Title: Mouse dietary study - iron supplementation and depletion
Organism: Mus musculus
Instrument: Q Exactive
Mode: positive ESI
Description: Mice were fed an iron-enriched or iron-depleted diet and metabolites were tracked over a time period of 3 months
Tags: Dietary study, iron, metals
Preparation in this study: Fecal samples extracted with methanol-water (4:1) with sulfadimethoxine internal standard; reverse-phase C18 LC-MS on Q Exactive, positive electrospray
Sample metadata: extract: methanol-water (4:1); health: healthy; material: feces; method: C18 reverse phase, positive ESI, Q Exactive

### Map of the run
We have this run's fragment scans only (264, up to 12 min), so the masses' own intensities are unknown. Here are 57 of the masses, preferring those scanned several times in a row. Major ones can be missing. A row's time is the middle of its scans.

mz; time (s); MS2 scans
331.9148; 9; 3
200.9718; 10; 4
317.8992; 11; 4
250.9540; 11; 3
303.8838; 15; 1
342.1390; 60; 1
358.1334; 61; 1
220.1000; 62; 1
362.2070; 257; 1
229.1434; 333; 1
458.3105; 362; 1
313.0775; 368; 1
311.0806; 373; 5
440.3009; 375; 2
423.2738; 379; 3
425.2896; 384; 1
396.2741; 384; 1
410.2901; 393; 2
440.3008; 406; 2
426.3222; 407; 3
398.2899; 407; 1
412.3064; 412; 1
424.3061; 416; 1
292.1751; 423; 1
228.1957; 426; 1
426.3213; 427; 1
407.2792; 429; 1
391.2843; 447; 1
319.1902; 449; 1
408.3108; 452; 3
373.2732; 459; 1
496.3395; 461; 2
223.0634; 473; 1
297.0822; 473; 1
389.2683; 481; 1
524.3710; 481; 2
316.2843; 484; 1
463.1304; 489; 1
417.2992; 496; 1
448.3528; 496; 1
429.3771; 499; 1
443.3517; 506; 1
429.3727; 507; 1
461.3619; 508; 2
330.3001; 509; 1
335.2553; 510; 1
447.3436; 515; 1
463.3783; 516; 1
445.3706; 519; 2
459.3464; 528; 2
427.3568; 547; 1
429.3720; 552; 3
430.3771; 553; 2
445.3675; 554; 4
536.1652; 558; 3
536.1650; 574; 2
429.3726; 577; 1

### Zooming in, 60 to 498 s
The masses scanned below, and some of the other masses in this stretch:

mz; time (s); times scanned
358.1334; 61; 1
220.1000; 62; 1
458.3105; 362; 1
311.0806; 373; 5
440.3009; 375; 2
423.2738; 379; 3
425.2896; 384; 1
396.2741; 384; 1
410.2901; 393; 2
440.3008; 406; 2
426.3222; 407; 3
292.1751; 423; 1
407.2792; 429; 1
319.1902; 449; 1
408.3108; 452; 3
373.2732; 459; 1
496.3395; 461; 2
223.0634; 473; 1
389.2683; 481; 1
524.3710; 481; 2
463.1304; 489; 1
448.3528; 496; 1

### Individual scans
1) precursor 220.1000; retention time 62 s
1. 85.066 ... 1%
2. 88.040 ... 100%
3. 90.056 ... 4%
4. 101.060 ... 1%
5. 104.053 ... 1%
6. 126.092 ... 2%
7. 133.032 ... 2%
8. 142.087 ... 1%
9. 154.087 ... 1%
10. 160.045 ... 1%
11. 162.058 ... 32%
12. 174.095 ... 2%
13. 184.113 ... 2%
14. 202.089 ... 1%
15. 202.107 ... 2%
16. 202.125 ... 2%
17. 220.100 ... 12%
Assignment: C9H18NO3S+; most likely C9H17NO3S as [M+H]+. No structure assigned. Estimated probability 0.81. Likely class: Carboxylic acids and derivatives.
Candidates for C9H17NO3S [M+H]+, with the chance of each:
CSCCC(NCCC(C)=O)C(=O)O (in silico), p=17%
CC(=O)CC(C)NC(CCS)C(=O)O, p=13%
something else, p=70%
Peak formulas, by exact mass:
220.100 precursor
162.058 C6H12NO2S+
88.040 C3H6NO2+

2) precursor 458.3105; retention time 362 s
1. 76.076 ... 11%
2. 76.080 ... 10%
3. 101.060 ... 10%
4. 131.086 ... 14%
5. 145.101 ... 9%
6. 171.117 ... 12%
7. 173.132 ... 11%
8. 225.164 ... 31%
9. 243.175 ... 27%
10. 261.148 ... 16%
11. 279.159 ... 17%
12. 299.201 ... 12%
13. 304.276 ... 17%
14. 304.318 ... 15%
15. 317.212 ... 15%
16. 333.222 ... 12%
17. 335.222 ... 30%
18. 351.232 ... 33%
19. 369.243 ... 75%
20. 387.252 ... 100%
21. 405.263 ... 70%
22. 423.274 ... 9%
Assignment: C24H44NO7+; most likely C24H40O7 as [M+NH4]+. No structure assigned. Estimated probability 0.95. Likely class: Steroids and steroid derivatives.
Peak formulas, by exact mass:
423.274 C24H39O6+
405.263 C24H37O5+
387.252 C24H35O4+
369.243 C24H33O3+
304.276 C21H36O+•
243.175 C17H23O+
225.164 C17H21+
173.132 C13H17+
171.117 C13H15+
145.101 C11H13+
131.086 C10H11+
101.060 C5H9O2+

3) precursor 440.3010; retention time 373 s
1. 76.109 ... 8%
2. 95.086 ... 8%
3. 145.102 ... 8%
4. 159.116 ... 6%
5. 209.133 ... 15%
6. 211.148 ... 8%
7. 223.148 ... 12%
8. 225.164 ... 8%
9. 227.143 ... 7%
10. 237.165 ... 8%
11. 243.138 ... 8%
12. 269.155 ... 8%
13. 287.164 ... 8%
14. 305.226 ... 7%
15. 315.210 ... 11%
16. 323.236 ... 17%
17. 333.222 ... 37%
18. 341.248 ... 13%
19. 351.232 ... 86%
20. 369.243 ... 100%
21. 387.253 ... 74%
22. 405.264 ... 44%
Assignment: C24H42NO6+; most likely C24H38O6 as [M+NH4]+. No structure assigned. Estimated probability 0.98. Likely class: Steroids and steroid derivatives.
Candidates for C24H38O6 [M+NH4]+, with the chance of each:
CC(CCC(=O)O)C1CCC2C3C(O)CC4CC(O)CCC4(C)C3C(=O)C(O)C12C, p=15%
CC(CCC(=O)O)C1CCC2C3C(=O)C(O)C4CC(O)CCC4(C)C3CC(O)C12C, p=11%
CC(CCC(=O)O)C1CCC2C3C(O)CC4CC(O)CCC4(C)C3(O)CC(=O)C12C, p=4%
something else, p=70%
Peak formulas, by exact mass:
405.264 C24H37O5+
387.253 C24H35O4+
369.243 C24H33O3+
351.232 C24H31O2+
341.248 C23H33O2+
305.226 C23H29+
237.165 C18H21+
227.143 C16H19O+
225.164 C17H21+
223.148 C17H19+
211.148 C16H19+
209.133 C16H17+
159.116 C12H15+
145.102 C11H13+
95.086 C7H11+

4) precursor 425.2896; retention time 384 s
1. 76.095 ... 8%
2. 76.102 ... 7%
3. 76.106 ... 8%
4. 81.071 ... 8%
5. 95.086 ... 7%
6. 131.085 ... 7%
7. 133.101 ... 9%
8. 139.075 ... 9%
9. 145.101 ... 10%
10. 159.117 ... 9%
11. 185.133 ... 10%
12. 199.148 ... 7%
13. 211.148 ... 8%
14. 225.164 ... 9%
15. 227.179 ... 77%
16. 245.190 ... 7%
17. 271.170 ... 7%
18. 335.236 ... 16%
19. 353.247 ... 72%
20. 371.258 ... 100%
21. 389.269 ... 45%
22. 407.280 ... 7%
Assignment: Ion formula C24H41O6+; adduct and structure open. Estimated probability 1.00. Likely class: Steroids and steroid derivatives.
Peak formulas, by exact mass:
407.280 C24H39O5+
389.269 C24H37O4+
371.258 C24H35O3+
353.247 C24H33O2+
335.236 C24H31O+
245.190 C17H25O+
227.179 C17H23+
225.164 C17H21+
211.148 C16H19+
199.148 C15H19+
185.133 C14H17+
159.117 C12H15+
145.101 C11H13+
139.075 C8H11O2+
133.101 C10H13+
131.085 C10H11+
95.086 C7H11+
81.071 C6H9+

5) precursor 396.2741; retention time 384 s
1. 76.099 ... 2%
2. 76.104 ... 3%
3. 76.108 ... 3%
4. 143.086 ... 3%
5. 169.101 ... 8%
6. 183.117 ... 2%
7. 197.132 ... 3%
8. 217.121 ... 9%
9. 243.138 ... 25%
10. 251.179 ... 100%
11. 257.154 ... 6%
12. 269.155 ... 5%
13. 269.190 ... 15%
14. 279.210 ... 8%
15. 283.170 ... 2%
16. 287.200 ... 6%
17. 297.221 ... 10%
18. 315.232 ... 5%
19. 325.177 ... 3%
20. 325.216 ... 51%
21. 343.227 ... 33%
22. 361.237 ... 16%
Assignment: C22H38NO5+; most likely C22H34O5 as [M+NH4]+. No structure assigned. Estimated probability 0.99. Likely class: Steroids and steroid derivatives.
Candidates for C22H34O5 [M+NH4]+, with the chance of each:
CC(C(=O)O)C1CCC2C3C(O)CC4CC(O)CCC4(C)C3CC(=O)C12C, p=15%
something else, p=85%
Peak formulas, by exact mass:
361.237 C22H33O4+
343.227 C22H31O3+
325.216 C22H29O2+
315.232 C21H31O2+
297.221 C21H29O+
287.200 C19H27O2+
279.210 C21H27+
269.190 C19H25O+
251.179 C19H23+
169.101 C13H13+

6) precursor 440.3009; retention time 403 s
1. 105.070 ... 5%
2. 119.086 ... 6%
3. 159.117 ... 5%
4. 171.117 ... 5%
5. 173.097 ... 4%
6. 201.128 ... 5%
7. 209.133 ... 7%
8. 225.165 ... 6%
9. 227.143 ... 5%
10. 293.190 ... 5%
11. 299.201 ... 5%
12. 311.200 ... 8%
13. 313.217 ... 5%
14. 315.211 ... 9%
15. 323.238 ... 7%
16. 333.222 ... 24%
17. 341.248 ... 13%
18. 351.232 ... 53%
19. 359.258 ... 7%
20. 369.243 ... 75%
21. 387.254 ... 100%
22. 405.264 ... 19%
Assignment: C24H42NO6+; most likely C24H38O6 as [M+NH4]+. No structure assigned. Estimated probability 0.95. Likely class: Steroids and steroid derivatives.
Peak formulas, by exact mass:
405.264 C24H37O5+
387.254 C24H35O4+
369.243 C24H33O3+
359.258 C23H35O3+
351.232 C24H31O2+
341.248 C23H33O2+
323.238 C23H31O+
313.217 C21H29O2+
311.200 C21H27O2+
293.190 C21H25O+
227.143 C16H19O+
225.165 C17H21+
209.133 C16H17+
201.128 C14H17O+
173.097 C12H13O+
171.117 C13H15+
159.117 C12H15+
119.086 C9H11+
105.070 C8H9+

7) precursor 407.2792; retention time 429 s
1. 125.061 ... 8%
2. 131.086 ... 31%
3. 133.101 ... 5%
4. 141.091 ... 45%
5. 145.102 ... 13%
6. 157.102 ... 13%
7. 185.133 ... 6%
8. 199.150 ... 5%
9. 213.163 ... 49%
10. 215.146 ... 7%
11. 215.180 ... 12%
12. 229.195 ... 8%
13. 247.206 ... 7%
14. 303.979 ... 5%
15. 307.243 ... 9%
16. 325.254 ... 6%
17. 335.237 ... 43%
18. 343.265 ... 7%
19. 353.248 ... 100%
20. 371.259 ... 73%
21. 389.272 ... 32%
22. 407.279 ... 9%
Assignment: Ion formula C24H39O5+; adduct and structure open. Estimated probability 1.00. Likely class: Steroids and steroid derivatives.
Peak formulas, by exact mass:
407.279 precursor
371.259 C24H35O3+
353.248 C24H33O2+
343.265 C23H35O2+
335.237 C24H31O+
325.254 C23H33O+
307.243 C23H31+
247.206 C17H27O+
229.195 C17H25+
215.180 C16H23+
213.163 C16H21+
185.133 C14H17+
157.102 C12H13+
145.102 C11H13+
141.091 C8H13O2+
133.101 C10H13+
131.086 C10H11+
125.061 C7H9O2+

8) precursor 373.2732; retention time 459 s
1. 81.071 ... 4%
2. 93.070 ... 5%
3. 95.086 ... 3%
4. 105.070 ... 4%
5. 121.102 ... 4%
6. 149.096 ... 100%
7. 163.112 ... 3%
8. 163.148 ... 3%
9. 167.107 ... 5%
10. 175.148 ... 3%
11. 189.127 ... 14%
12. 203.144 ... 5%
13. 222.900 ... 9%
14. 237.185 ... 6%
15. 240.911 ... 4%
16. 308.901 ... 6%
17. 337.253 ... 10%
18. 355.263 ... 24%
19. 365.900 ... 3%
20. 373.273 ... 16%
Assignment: Ion formula C24H37O3+; adduct and structure open. Possibly formed in the source. Estimated probability 0.99.
Peak formulas, by exact mass:
373.273 precursor
355.263 C24H35O2+
337.253 C24H33O+
237.185 C15H25O2+
203.144 C14H19O+
189.127 C13H17O+
167.107 C10H15O2+
149.096 C10H13O+
105.070 C8H9+
93.070 C7H9+
81.071 C6H9+

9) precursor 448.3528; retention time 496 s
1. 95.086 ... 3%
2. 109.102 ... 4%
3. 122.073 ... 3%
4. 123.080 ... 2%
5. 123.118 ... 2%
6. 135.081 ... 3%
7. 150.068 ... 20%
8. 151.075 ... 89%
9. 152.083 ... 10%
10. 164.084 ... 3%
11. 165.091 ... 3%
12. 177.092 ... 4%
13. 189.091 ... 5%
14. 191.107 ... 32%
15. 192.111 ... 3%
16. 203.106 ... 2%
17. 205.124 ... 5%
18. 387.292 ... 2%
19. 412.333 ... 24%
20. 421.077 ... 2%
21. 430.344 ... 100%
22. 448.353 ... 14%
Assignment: Formula only (level 4): C26H45N3O3, [M+H]+.
Peak formulas, by exact mass:
448.353 precursor
430.344 C26H44N3O2+
412.333 C26H42N3O+
205.124 C13H17O2+
191.107 C12H15O2+
189.091 C12H13O2+
152.083 C9H12O2+•
151.075 C9H11O2+
150.068 C9H10O2+•
109.102 C8H13+

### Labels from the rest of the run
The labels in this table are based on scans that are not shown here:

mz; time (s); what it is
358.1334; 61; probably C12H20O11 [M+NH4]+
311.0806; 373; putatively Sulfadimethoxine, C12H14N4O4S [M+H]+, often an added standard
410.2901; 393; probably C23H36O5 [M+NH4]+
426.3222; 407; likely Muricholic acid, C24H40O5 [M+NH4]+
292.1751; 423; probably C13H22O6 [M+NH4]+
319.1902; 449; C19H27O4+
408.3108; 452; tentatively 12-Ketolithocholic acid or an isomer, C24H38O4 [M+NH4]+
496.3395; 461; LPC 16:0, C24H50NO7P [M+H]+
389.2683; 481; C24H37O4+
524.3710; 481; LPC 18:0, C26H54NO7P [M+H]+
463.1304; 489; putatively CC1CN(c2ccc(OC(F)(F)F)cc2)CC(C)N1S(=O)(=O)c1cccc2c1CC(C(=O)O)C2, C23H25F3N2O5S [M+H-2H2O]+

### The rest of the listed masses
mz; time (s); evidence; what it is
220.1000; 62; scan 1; probably C9H17NO3S [M+H]+
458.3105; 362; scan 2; probably C24H40O7 [M+NH4]+
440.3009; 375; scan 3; probably C24H38O6 [M+NH4]+
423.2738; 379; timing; probably [M+H]+ of the molecule that gives 440.3009 (C24H38O6)
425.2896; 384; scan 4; C24H41O6+
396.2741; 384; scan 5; probably C22H34O5 [M+NH4]+
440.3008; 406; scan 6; probably C24H38O6 [M+NH4]+
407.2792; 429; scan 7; C24H39O5+
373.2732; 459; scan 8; C24H37O3+
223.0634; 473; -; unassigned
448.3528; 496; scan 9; probably C26H45N3O3 [M+H]+

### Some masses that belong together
- At 375 s, 2 masses probably come from one molecule, C24H38O6: 440.3009 [M+NH4]+ and 423.2738 [M+H]+.